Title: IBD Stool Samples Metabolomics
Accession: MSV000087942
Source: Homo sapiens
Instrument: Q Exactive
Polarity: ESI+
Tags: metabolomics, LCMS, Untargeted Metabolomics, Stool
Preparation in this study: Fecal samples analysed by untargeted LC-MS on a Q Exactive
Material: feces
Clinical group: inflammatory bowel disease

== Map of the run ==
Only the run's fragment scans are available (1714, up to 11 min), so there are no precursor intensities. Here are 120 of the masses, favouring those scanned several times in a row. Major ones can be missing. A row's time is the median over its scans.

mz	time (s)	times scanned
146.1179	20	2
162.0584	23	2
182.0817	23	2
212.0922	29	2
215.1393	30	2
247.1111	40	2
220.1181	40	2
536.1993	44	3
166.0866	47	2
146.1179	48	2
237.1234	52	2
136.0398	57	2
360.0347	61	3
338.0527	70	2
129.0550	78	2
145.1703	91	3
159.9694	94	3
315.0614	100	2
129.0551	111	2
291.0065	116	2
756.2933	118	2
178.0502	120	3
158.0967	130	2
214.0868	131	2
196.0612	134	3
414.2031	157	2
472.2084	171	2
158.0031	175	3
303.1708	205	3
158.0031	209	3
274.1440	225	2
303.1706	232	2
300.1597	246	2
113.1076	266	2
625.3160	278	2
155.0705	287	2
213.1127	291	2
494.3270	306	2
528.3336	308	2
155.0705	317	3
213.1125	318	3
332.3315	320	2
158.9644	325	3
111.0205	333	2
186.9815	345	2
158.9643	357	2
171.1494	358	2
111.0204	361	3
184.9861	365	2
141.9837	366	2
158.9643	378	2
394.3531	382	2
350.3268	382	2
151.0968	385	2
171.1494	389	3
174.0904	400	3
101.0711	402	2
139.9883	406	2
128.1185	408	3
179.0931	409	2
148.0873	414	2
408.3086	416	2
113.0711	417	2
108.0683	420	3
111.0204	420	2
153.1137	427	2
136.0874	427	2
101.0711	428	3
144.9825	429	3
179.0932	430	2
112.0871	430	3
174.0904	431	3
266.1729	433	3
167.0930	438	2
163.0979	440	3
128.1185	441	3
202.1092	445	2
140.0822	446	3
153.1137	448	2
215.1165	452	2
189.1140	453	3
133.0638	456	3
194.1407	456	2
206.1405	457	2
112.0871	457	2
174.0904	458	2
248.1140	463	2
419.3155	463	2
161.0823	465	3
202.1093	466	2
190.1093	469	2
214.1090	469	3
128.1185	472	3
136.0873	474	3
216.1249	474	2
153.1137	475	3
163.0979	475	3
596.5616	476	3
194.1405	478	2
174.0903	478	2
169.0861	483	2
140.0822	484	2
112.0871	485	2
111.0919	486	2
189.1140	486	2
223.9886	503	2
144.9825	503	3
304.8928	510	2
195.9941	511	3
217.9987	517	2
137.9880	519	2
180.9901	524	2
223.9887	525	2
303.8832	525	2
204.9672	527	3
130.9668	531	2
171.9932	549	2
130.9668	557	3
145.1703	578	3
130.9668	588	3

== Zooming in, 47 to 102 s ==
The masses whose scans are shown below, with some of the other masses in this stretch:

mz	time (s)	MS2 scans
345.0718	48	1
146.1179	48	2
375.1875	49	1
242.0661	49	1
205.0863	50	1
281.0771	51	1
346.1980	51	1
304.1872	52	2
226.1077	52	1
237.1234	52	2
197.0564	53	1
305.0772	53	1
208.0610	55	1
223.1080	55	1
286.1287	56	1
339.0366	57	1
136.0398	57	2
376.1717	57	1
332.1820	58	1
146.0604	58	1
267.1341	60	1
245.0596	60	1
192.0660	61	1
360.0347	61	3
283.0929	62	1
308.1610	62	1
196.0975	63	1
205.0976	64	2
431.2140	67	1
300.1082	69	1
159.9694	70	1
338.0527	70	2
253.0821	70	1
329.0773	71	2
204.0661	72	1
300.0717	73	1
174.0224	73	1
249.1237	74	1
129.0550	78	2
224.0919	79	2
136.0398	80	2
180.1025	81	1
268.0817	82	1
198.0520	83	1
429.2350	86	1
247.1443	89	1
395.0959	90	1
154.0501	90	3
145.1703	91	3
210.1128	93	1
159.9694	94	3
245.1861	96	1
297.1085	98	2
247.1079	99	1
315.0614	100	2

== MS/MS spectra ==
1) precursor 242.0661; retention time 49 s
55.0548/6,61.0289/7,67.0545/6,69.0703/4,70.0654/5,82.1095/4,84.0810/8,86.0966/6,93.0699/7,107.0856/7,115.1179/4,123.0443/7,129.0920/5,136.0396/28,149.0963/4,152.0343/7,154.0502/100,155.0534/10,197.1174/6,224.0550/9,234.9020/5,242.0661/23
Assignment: Likely formula C10H11NO6 ([M+H]+, ion C10H12NO6+). Likely class: Benzene and substituted derivatives.
Fragment ions:
  m/z 242.0661 C10H12NO6+ precursor
  m/z 224.0550 C10H10NO5+ (H2O lost)
  m/z 154.0502 C7H8NO3+ (C3H4O3 lost)
  m/z 152.0343 C7H6NO3+ (C3H6O3 lost)
  m/z 136.0396 C7H6NO2+
  m/z 123.0443 C7H7O2+
  m/z 107.0856 C8H11+
  m/z 93.0699 C7H9+
  m/z 70.0654 C4H8N+
  m/z 69.0703 C5H9+
  m/z 67.0545 C5H7+
  m/z 61.0289 C2H5O2+
  m/z 55.0548 C4H7+

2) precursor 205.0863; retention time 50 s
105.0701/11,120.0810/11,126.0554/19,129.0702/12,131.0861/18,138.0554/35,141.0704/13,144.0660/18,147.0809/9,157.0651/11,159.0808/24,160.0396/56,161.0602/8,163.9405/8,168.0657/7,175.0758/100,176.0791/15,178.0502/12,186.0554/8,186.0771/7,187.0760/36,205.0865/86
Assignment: Precursor loses H2O to 187.0760, CH2O to 175.0758, CH2O2 to 159.0808, C2H2O3 to 131.0861. Small ions: 141.0704 C11H9+, 138.0554 C7H8NO2+, 131.0861 C10H11+, 129.0702 C10H9+, 105.0701 C8H9+. No confident formula. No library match.

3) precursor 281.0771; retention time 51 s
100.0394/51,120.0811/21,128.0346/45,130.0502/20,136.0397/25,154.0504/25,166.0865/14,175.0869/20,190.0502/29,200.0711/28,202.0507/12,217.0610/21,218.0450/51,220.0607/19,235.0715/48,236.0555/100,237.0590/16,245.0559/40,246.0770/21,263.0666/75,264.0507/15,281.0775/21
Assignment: Ion formula C12H13N2O6+; adduct and structure open.
Fragment ions:
  m/z 281.0775 C12H13N2O6+ precursor
  m/z 264.0507 C12H10NO6+ (NH3 lost)
  m/z 263.0666 C12H11N2O5+ (H2O lost)
  m/z 245.0559 C12H9N2O4+ (2 H2O lost)
  m/z 236.0555 C11H10NO5+ (CH3NO lost)
  m/z 235.0715 C11H11N2O4+ (CH2O2 lost)
  m/z 220.0607 C11H10NO4+ (CH3NO2 lost)
  m/z 218.0450 C11H8NO4+ (CH5NO2 lost)
  m/z 217.0610 C11H9N2O3+ (CH2O2 + H2O lost)
  m/z 202.0507 C11H8NO3+ (CH5NO3 lost)
  m/z 190.0502 C10H8NO3+ (C2H5NO3 lost)
  m/z 175.0869 C10H11N2O+
  m/z 166.0865 C9H12NO2+
  m/z 154.0504 C7H8NO3+
  m/z 136.0397 C7H6NO2+
  m/z 130.0502 C5H8NO3+
  m/z 128.0346 C5H6NO3+
  m/z 120.0811 C8H10N+
  m/z 100.0394 C4H6NO2+

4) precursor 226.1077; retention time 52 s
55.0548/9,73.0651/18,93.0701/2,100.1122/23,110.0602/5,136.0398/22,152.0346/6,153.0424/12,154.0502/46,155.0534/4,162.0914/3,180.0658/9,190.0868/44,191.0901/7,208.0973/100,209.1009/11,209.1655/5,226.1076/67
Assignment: Likely formula C11H15NO4 ([M+H]+, ion C11H16NO4+).
Fragment ions:
  m/z 226.1076 C11H16NO4+ precursor
  m/z 208.0973 C11H14NO3+ (H2O lost)
  m/z 190.0868 C11H12NO2+ (2 H2O lost)
  m/z 180.0658 C9H10NO3+ (C2H6O lost)
  m/z 154.0502 C7H8NO3+ (C4H8O lost)
  m/z 153.0424 C7H7NO3+•
  m/z 152.0346 C7H6NO3+ (C4H10O lost)
  m/z 136.0398 C7H6NO2+ (C4H10O2 lost)
  m/z 110.0602 C6H8NO+
  m/z 73.0651 C4H9O+
  m/z 55.0548 C4H7+
Chance of each structure for C11H15NO4 [M+H]+:
  CC(O)C(C)Nc1cc(C(=O)O)ccc1O (in silico) 0.13
  not listed 0.87

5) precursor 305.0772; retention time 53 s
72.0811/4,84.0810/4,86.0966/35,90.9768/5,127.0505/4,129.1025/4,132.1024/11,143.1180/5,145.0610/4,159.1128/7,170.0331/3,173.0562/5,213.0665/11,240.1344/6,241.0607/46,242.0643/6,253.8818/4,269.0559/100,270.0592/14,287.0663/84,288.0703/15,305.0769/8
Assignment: Likely formula C14H12N2O6 ([M+H]+, ion C14H13N2O6+).
Fragment ions:
  m/z 305.0769 C14H13N2O6+ precursor
  m/z 287.0663 C14H11N2O5+ (H2O lost)
  m/z 269.0559 C14H9N2O4+ (2 H2O lost)
  m/z 241.0607 C13H9N2O3+ (CH2O2 + H2O lost)
  m/z 213.0665 C12H9N2O2+ (C2H4O4 lost)
  m/z 173.0562 C6H9N2O4+
Chance of each structure for C14H12N2O6 [M+H]+:
  O=C(O)C1Cc2cc3c(cc2NC1=O)NC(=O)C(C(=O)O)C3 0.10
  not listed 0.90

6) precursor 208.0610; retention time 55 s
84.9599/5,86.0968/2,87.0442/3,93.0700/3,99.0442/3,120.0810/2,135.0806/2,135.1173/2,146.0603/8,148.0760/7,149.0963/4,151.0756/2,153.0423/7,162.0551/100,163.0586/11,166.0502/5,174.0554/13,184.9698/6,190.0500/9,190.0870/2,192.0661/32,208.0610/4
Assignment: Ion formula C10H10NO4+; adduct and structure open.
Fragment ions:
  m/z 208.0610 C10H10NO4+ precursor
  m/z 190.0500 C10H8NO3+ (H2O lost)
  m/z 166.0502 C8H8NO3+ (C2H2O lost)
  m/z 162.0551 C9H8NO2+ (CH2O2 lost)
  m/z 146.0603 C9H8NO+ (CH2O3 lost)

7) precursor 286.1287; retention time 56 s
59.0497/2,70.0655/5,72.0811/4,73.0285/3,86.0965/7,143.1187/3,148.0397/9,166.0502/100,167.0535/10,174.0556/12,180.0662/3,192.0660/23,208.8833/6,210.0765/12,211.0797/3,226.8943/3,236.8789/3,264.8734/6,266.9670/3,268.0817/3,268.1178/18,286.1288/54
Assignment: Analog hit: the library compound | CC(Nc1cc(C(=O)O)ccc1O)C(O)O | [M+H]+ | delta +58.0419 | +C3H6O. So [M+H]+ of C13H19NO6. The formula is firmer than the structure.
Fragment ions:
  m/z 286.1288 C13H20NO6+ precursor
  m/z 268.1178 C13H18NO5+ (H2O lost)
  m/z 210.0765 C10H12NO4+ (C3H8O2 lost)
  m/z 192.0660 C10H10NO3+
  m/z 180.0662 C9H10NO3+
  m/z 174.0556 C10H8NO2+
  m/z 166.0502 C8H8NO3+
  m/z 148.0397 C8H6NO2+

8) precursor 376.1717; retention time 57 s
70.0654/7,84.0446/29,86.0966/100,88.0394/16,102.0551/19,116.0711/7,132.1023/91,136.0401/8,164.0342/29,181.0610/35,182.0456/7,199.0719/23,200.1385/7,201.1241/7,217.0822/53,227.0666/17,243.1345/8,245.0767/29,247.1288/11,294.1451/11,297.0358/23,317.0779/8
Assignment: Likely formula C15H25N3O8 ([M+H]+, ion C15H26N3O8+). Likely class: Polypeptides.
Fragment ions:
  m/z 294.1451 C14H20N3O4+
  m/z 247.1288 C10H19N2O5+
  m/z 245.0767 C9H13N2O6+
  m/z 243.1345 C11H19N2O4+
  m/z 227.0666 C9H11N2O5+
  m/z 217.0822 C8H13N2O5+
  m/z 201.1241 C9H17N2O3+
  m/z 199.0719 C8H11N2O4+
  m/z 182.0456 C8H8NO4+
  m/z 181.0610 C8H9N2O3+
  m/z 164.0342 C8H6NO3+
  m/z 136.0401 C7H6NO2+
  m/z 132.1023 C6H14NO2+
  m/z 116.0711 C5H10NO2+
  m/z 102.0551 C4H8NO2+
  m/z 88.0394 C3H6NO2+
  m/z 86.0966 C5H12N+
  m/z 84.0446 C4H6NO+
  m/z 70.0654 C4H8N+
Chance of each structure for C15H25N3O8 [M+H]+:
  Asp-Glu-Leu, CC(C)CC(NC(=O)C(CCC(=O)O)NC(=O)C(N)CC(=O)O)C(=O)O 0.10
  Asp-Glu-Ile, CCC(C)C(NC(=O)C(CCC(=O)O)NC(=O)C(N)CC(=O)O)C(=O)O 0.07
  Glu-Asp-Ile, CCC(C)C(NC(=O)C(CC(=O)O)NC(=O)C(N)CCC(=O)O)C(=O)O 0.04
  not listed 0.79

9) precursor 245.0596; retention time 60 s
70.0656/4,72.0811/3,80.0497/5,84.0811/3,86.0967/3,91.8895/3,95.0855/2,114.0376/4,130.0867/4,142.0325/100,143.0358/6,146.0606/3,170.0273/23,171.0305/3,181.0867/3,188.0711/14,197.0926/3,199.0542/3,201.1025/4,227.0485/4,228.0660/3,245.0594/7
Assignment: Likely formula C9H12N2O4S ([M+H]+, ion C9H13N2O4S+). Likely class: Carboxylic acids and derivatives.
Fragment ions:
  m/z 245.0594 C9H13N2O4S+ precursor
  m/z 227.0485 C9H11N2O3S+ (H2O lost)
  m/z 170.0273 C7H8NO2S+ (C2H5NO2 lost)
  m/z 142.0325 C6H8NOS+
  m/z 114.0376 C5H8NS+
  m/z 80.0497 C5H6N+
  m/z 70.0656 C4H8N+
Chance of each structure for C9H12N2O4S [M+H]+:
  O=C(O)CNC(=O)C1CSC2CCC(=O)N21 (in silico) 0.13
  Cc1sc(=O)n(CC(=O)NCC(=O)O)c1C 0.06
  not listed 0.81

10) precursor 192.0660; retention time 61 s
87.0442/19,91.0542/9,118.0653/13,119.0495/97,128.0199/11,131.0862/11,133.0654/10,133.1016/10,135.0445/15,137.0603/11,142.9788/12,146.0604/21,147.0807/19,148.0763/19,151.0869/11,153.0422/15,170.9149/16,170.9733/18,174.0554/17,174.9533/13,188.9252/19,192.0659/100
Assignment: Ion formula C10H10NO3+; adduct and structure open. May be an in-source fragment.
Fragment ions:
  m/z 192.0659 C10H10NO3+ precursor
  m/z 174.0554 C10H8NO2+ (H2O lost)
  m/z 153.0422 C7H7NO3+•
  m/z 148.0763 C9H10NO+ (CO2 lost)
  m/z 146.0604 C9H8NO+ (CH2O2 lost)
  m/z 137.0603 C8H9O2+ (C2HNO lost)
  m/z 135.0445 C8H7O2+ (C2H3NO lost)
  m/z 133.0654 C9H9O+ (CHNO2 lost)
  m/z 119.0495 C8H7O+ (C2H3NO2 lost)
  m/z 118.0653 C8H8N+ (C2H2O3 lost)
  m/z 91.0542 C7H7+
  m/z 87.0442 C4H7O2+

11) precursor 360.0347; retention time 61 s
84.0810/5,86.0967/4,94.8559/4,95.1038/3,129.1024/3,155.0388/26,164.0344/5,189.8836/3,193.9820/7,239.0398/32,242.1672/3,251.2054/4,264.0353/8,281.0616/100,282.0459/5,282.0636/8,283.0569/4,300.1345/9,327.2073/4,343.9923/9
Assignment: Likely famotidine, NC(N)=Nc1nc(CSCCC(N)=NS(N)(=O)=O)cs1 (C8H15N7O2S3, [M+Na]+). Likely class: Azoles.
Fragment ions:
  m/z 282.0459 C8H13N5NaOS2+ (H2N2OS lost)
  m/z 281.0616 C8H14N6NaS2+ (HNO2S lost)
  m/z 264.0353 C8H11N5NaS2+ (H4N2O2S lost)
  m/z 239.0398 C7H12N4NaS2+
  m/z 193.9820 C5H5N3NaS2+
  m/z 155.0388 C5H7N4S+ (*Cc1csc(N=C(N)N)n1)
Chance of each structure for C8H15N7O2S3 [M+Na]+:
  famotidine, NC(N)=Nc1nc(CSCCC(N)=NS(N)(=O)=O)cs1 0.77
  not listed 0.23

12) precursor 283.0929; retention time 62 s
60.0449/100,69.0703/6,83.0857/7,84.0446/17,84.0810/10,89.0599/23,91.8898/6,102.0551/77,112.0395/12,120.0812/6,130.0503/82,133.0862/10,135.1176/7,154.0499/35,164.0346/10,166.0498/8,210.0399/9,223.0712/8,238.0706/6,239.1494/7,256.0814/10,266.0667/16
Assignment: Likely formula C12H14N2O6 ([M+H]+, ion C12H15N2O6+). Likely class: Carboxylic acids and derivatives.
Fragment ions:
  m/z 266.0667 C12H12NO6+ (NH3 lost)
  m/z 256.0814 C11H14NO6+ (HCN lost)
  m/z 238.0706 C11H12NO5+ (CH3NO lost)
  m/z 223.0712 C10H11N2O4+ (C2H4O2 lost)
  m/z 210.0399 C9H8NO5+ (C3H7NO lost)
  m/z 166.0498 C8H8NO3+
  m/z 164.0346 C8H6NO3+
  m/z 154.0499 C7H8NO3+
  m/z 135.1176 C10H15+
  m/z 130.0503 C5H8NO3+
  m/z 120.0812 C8H10N+
  m/z 112.0395 C5H6NO2+
  m/z 102.0551 C4H8NO2+
  m/z 89.0599 C4H9O2+
  m/z 84.0810 C5H10N+
  m/z 84.0446 C4H6NO+
  m/z 83.0857 C6H11+
  m/z 69.0703 C5H9+
  m/z 60.0449 C2H6NO+

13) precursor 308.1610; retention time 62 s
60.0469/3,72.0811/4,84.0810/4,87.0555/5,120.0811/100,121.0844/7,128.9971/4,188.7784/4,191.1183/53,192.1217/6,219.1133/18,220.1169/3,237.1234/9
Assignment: Likely formula C15H21N3O4 ([M+H]+, ion C15H22N3O4+). Likely class: Polypeptides.
Fragment ions:
  m/z 237.1234 C12H17N2O3+ (C3H5NO lost)
  m/z 219.1133 C12H15N2O2+ (C3H7NO2 lost)
  m/z 191.1183 C11H15N2O+
  m/z 120.0811 C8H10N+
  m/z 87.0555 C3H7N2O+
  m/z 84.0810 C5H10N+
Chance of each structure for C15H21N3O4 [M+H]+:
  Phe-Ala-Ala, CC(NC(=O)C(C)NC(=O)C(N)Cc1ccccc1)C(=O)O 0.45
  H-Ala-Phe-Ala-OH, CC(N)C(=O)NC(Cc1ccccc1)C(=O)NC(C)C(=O)O 0.04
  not listed 0.51

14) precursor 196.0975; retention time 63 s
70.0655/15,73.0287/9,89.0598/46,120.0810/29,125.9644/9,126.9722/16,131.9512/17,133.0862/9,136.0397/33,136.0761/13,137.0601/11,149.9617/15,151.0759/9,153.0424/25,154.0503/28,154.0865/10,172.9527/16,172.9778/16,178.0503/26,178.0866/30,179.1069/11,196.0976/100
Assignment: Likely formula C10H13NO3 ([M+H]+, ion C10H14NO3+).
Fragment ions:
  m/z 196.0976 C10H14NO3+ precursor
  m/z 178.0866 C10H12NO2+ (H2O lost)
  m/z 154.0865 C8H12NO2+ (C2H2O lost)
  m/z 154.0503 C7H8NO3+ (C3H6 lost)
  m/z 153.0424 C7H7NO3+•
  m/z 151.0759 C9H11O2+ (CH3NO lost)
  m/z 137.0601 C8H9O2+ (C2H5NO lost)
  m/z 136.0761 C8H10NO+ (C2H4O2 lost)
  m/z 136.0397 C7H6NO2+ (C3H8O lost)
  m/z 120.0810 C8H10N+ (C2H4O3 lost)
  m/z 89.0598 C4H9O2+
  m/z 73.0287 C3H5O2+
  m/z 70.0655 C4H8N+
Chance of each structure for C10H13NO3 [M+H]+:
  4-hydroxy-3-(propan-2-ylamino)benzoic acid, CC(C)Nc1cc(C(=O)O)ccc1O 0.11
  4-hydroxy-3-(propylamino)benzoic acid, CCCNc1cc(C(=O)O)ccc1O 0.05
  not listed 0.84

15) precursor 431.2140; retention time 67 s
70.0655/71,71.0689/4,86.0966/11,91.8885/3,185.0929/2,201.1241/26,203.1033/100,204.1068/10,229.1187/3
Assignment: Likely formula C18H30N4O8 ([M+H]+, ion C18H31N4O8+). Likely class: Polypeptides.
Fragment ions:
  m/z 203.1033 C8H15N2O4+
  m/z 201.1241 C9H17N2O3+
  m/z 86.0966 C5H12N+
  m/z 70.0655 C4H8N+
Chance of each structure for C18H30N4O8 [M+H]+:
  CCC(C)C(NC(=O)C(N)CC(=O)O)C(=O)N1CCCC1C(=O)NC(CO)C(=O)O (in silico) 0.11
  CC(C)CC(NC(=O)C(N)CC(=O)O)C(=O)N1CCCC1C(=O)NC(CO)C(=O)O (in silico) 0.06
  not listed 0.83

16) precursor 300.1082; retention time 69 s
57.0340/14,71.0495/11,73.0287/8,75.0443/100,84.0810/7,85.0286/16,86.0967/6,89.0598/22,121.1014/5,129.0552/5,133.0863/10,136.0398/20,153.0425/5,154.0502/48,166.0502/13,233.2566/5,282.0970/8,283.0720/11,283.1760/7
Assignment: Likely formula C13H17NO7 ([M+H]+, ion C13H18NO7+).
Fragment ions:
  m/z 282.0970 C13H16NO6+ (H2O lost)
  m/z 166.0502 C8H8NO3+
  m/z 154.0502 C7H8NO3+
  m/z 136.0398 C7H6NO2+
  m/z 133.0863 C6H13O3+
  m/z 129.0552 C6H9O3+
  m/z 121.1014 C9H13+
  m/z 89.0598 C4H9O2+
  m/z 86.0967 C5H12N+
  m/z 85.0286 C4H5O2+
  m/z 84.0810 C5H10N+
  m/z 75.0443 C3H7O2+
  m/z 73.0287 C3H5O2+
  m/z 71.0495 C4H7O+
  m/z 57.0340 C3H5O+

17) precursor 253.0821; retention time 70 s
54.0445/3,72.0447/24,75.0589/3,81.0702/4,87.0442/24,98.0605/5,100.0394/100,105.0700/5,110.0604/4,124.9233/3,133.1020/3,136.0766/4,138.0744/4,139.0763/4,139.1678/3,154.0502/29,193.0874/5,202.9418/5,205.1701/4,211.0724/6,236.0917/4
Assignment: Likely formula C11H12N2O5 ([M+H]+, ion C11H13N2O5+).
Fragment ions:
  m/z 211.0724 C9H11N2O4+ (C2H2O lost)
  m/z 154.0502 C7H8NO3+ (C4H5NO2 lost)
  m/z 136.0766 C8H10NO+
  m/z 110.0604 C6H8NO+
  m/z 105.0700 C8H9+
  m/z 100.0394 C4H6NO2+
  m/z 98.0605 C5H8NO+
  m/z 87.0442 C4H7O2+
  m/z 72.0447 C3H6NO+
Chance of each structure for C11H12N2O5 [M+H]+:
  5-[(2-acetamidoacetyl)amino]-2-hydroxybenzoic acid, CC(=O)NCC(=O)Nc1ccc(O)c(C(=O)O)c1 0.25
  2-[(2-acetamidoacetyl)amino]-5-hydroxybenzoic acid, CC(=O)NCC(=O)Nc1ccc(O)cc1C(=O)O 0.04
  not listed 0.71

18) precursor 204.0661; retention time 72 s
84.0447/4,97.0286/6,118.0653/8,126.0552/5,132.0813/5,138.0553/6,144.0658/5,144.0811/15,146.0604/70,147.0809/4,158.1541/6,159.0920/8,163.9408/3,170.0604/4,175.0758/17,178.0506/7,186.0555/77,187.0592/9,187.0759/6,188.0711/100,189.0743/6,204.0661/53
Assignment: Tentative composition C11H10NO3+. The call may need more than this one scan.
Fragment ions:
  m/z 204.0661 C11H10NO3+ precursor
  m/z 186.0555 C11H8NO2+ (H2O lost)
  m/z 178.0506 C9H8NO3+ (C2H2 lost)
  m/z 146.0604 C9H8NO+ (C2H2O2 lost)
  m/z 138.0553 C7H8NO2+ (C4H2O lost)
  m/z 132.0813 C9H10N+ (C2O3 lost)
  m/z 118.0653 C8H8N+ (C3H2O3 lost)
  m/z 97.0286 C5H5O2+
Chance of each structure for C11H9NO3 [M+H]+:
  Indole-3-pyrubate, O=C(O)C(=O)Cc1c[nH]c2ccccc12 0.15
  1H-indol-3-ylmethyl 2-oxoacetate, O=CC(=O)OCc1c[nH]c2ccccc12 0.08
  not listed 0.77

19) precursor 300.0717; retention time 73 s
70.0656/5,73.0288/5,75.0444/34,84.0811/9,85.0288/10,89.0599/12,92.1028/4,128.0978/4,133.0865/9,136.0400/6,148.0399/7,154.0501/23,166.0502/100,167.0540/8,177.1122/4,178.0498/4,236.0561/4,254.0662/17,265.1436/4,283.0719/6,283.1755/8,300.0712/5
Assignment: Likely formula C12H13NO8 ([M+H]+, ion C12H14NO8+).
Fragment ions:
  m/z 300.0712 C12H14NO8+ precursor
  m/z 254.0662 C11H12NO6+ (CH2O2 lost)
  m/z 236.0561 C11H10NO5+ (CH2O2 + H2O lost)
  m/z 178.0498 C9H8NO3+
  m/z 166.0502 C8H8NO3+
  m/z 154.0501 C7H8NO3+
  m/z 148.0399 C8H6NO2+
  m/z 136.0400 C7H6NO2+
  m/z 89.0599 C4H9O2+
  m/z 85.0288 C4H5O2+
  m/z 84.0811 C5H10N+
  m/z 75.0444 C3H7O2+
  m/z 73.0288 C3H5O2+
  m/z 70.0656 C4H8N+

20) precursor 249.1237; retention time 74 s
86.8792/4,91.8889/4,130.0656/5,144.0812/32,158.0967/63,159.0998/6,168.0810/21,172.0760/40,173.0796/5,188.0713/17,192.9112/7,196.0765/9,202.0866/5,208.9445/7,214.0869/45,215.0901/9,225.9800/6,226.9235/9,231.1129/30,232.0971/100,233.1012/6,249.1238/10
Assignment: Likely formula C13H16N2O3 ([M+H]+, ion C13H17N2O3+).
Fragment ions:
  m/z 249.1238 C13H17N2O3+ precursor
  m/z 232.0971 C13H14NO3+ (NH3 lost)
  m/z 231.1129 C13H15N2O2+ (H2O lost)
  m/z 214.0869 C13H12NO2+ (H2O + NH3 lost)
  m/z 202.0866 C12H12NO2+ (CH5NO lost)
  m/z 196.0765 C13H10NO+ (2 H2O + NH3 lost)
  m/z 188.0713 C11H10NO2+ (C2H7NO lost)
  m/z 172.0760 C11H10NO+ (C2H7NO2 lost)
  m/z 168.0810 C12H10N+
  m/z 158.0967 C11H12N+ (C2H5NO3 lost)
  m/z 144.0812 C10H10N+
  m/z 130.0656 C9H8N+
Chance of each structure for C13H16N2O3 [M+H]+:
  2-amino-3-[2-(2-hydroxyethyl)-1H-indol-3-yl]propanoic acid, NC(Cc1c(CCO)[nH]c2ccccc12)C(=O)O 0.19
  NC(CC12OCCC1Nc1ccccc12)C(=O)O 0.03
  NC(CC12CCOC1Nc1ccccc12)C(=O)O 0.03
  not listed 0.75

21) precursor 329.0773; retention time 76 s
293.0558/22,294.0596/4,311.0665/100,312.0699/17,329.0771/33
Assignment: Likely formula C16H12N2O6 ([M+H]+, ion C16H13N2O6+).
Fragment ions:
  m/z 329.0771 C16H13N2O6+ precursor
  m/z 311.0665 C16H11N2O5+ (H2O lost)
  m/z 293.0558 C16H9N2O4+ (2 H2O lost)
Chance of each structure for C16H12N2O6 [M+H]+:
  Actinocin, Cc1c2oc3c(C)ccc(C(=O)O)c3nc-2c(C(=O)O)c(N)c1=O 0.16
  O=C(O)c1cccc(N=CC=Nc2cccc(C(=O)O)c2O)c1O 0.10
  O=C(O)c1cc(N=CC=Nc2ccc(O)c(C(=O)O)c2)ccc1O 0.05
  O=C(O)c1ccc(N=CC=Nc2ccc(C(=O)O)c(O)c2)cc1O 0.04
  not listed 0.65

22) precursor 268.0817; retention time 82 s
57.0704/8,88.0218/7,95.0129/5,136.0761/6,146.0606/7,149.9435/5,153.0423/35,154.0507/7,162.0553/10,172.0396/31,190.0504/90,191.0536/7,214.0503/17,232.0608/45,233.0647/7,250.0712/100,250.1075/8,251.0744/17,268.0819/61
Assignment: Likely formula C12H13NO6 ([M+H]+, ion C12H14NO6+).
Fragment ions:
  m/z 268.0819 C12H14NO6+ precursor
  m/z 250.0712 C12H12NO5+ (H2O lost)
  m/z 232.0608 C12H10NO4+ (2 H2O lost)
  m/z 214.0503 C12H8NO3+ (3 H2O lost)
  m/z 190.0504 C10H8NO3+ (C2H6O3 lost)
  m/z 172.0396 C10H6NO2+
  m/z 162.0553 C9H8NO2+
  m/z 154.0507 C7H8NO3+
  m/z 153.0423 C7H7NO3+•
  m/z 146.0606 C9H8NO+
  m/z 136.0761 C8H10NO+
  m/z 95.0129 C5H3O2+
  m/z 57.0704 C4H9+

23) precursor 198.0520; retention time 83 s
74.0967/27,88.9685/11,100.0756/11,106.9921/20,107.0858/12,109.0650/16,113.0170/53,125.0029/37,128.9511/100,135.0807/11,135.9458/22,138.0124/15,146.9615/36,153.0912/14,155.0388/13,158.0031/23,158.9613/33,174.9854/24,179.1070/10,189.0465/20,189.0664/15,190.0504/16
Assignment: Precursor loses H3PO4 to 100.0756. Small ions: 100.0756 C5H10NO+, 74.0967 C4H12N+. No confident formula. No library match.

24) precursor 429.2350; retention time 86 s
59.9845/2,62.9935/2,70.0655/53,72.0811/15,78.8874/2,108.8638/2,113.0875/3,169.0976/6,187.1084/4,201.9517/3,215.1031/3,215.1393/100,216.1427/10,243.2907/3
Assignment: Likely formula C19H32N4O7 ([M+H]+, ion C19H33N4O7+). Likely class: Polypeptides.
Fragment ions:
  m/z 215.1393 C10H19N2O3+
  m/z 169.0976 C8H13N2O2+
  m/z 72.0811 C4H10N+
  m/z 70.0655 C4H8N+
Chance of each structure for C19H32N4O7 [M+H]+:
  CC(C)C(N)C(=O)NC(CC(=O)O)C(=O)N1CCCC1C(=O)NC(C(=O)O)C(C)C (in silico) 0.22
  not listed 0.78

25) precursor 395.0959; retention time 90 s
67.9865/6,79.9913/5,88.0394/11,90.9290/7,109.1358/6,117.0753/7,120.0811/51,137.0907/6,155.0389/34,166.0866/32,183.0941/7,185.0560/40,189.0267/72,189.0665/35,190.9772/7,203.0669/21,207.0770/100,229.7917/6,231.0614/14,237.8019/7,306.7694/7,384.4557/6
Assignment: Small ions: 120.0811 C8H10N+, 88.0394 C3H6NO2+. No confident formula. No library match.

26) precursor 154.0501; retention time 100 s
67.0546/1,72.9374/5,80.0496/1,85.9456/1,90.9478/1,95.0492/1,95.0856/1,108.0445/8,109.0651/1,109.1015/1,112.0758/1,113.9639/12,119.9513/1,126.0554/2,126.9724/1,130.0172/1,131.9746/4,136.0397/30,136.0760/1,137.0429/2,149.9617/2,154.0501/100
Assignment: Likely formula C7H7NO3 ([M+H]+, ion C7H8NO3+). Likely class: Benzene and substituted derivatives.
Fragment ions:
  m/z 154.0501 C7H8NO3+ precursor
  m/z 136.0397 C7H6NO2+ (H2O lost)
  m/z 126.0554 C6H8NO2+ (CO lost)
  m/z 108.0445 C6H6NO+ (CH2O2 lost)
  m/z 95.0492 C6H7O+ (CHNO2 lost)
  m/z 80.0496 C5H6N+ (C2H2O3 lost)
Chance of each structure for C7H7NO3 [M+H]+:
  5-Aminosalicylic acid, Nc1ccc(O)c(C(=O)O)c1 0.32
  Iso-maleimycin, O=C1NC(=O)C2=C1CC(O)C2 0.06
  2-Amino-5-hydroxybenzoic acid, Nc1ccc(O)cc1C(=O)O 0.06
  3-Hydroxyanthranilic acid, Nc1c(O)cccc1C(=O)O 0.06
  not listed 0.50

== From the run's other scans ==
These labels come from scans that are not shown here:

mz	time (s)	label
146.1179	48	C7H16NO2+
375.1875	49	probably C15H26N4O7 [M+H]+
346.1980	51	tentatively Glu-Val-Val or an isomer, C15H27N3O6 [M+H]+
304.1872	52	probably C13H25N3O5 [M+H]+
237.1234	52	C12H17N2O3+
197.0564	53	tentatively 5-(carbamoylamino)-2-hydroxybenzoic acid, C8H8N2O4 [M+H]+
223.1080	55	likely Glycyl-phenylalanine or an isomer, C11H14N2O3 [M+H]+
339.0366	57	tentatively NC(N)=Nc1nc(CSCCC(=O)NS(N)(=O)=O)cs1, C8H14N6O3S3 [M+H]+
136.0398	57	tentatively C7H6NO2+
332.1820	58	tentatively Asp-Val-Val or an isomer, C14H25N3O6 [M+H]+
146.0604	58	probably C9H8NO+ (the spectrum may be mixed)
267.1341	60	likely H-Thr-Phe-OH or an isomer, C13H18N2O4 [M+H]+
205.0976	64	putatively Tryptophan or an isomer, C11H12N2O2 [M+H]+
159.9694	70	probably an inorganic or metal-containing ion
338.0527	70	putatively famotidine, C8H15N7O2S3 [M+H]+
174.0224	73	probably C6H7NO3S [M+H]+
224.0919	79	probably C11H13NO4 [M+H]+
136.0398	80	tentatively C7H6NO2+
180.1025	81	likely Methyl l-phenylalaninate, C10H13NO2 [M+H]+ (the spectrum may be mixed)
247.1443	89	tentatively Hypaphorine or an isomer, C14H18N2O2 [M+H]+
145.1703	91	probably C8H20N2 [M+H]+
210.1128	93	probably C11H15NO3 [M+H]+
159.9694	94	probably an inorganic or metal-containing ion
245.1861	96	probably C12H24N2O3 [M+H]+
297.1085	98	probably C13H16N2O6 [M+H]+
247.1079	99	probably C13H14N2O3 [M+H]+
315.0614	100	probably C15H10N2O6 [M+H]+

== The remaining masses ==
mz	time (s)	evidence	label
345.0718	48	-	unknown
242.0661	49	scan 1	probably C10H11NO6 [M+H]+
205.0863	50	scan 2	unknown
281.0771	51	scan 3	C12H13N2O6+
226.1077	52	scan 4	probably C11H15NO4 [M+H]+
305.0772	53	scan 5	probably C14H12N2O6 [M+H]+
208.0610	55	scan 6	C10H10NO4+
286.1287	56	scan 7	probably C13H19NO6 [M+H]+
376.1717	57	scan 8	probably C15H25N3O8 [M+H]+
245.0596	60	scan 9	probably C9H12N2O4S [M+H]+
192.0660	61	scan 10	C10H10NO3+
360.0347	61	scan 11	likely famotidine, C8H15N7O2S3 [M+Na]+
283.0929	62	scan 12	probably C12H14N2O6 [M+H]+
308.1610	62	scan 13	probably C15H21N3O4 [M+H]+
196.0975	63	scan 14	probably C10H13NO3 [M+H]+
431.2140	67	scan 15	probably C18H30N4O8 [M+H]+
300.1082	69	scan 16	probably C13H17NO7 [M+H]+
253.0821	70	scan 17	probably C11H12N2O5 [M+H]+
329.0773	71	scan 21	probably C16H12N2O6 [M+H]+
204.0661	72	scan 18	tentatively C11H10NO3+
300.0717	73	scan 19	probably C12H13NO8 [M+H]+
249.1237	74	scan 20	probably C13H16N2O3 [M+H]+
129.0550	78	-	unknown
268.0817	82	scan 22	probably C12H13NO6 [M+H]+
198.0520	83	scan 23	unknown
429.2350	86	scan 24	probably C19H32N4O7 [M+H]+
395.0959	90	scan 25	unknown
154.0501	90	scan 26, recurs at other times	probably C7H7NO3 [M+H]+ (perhaps background, or a peak's tail)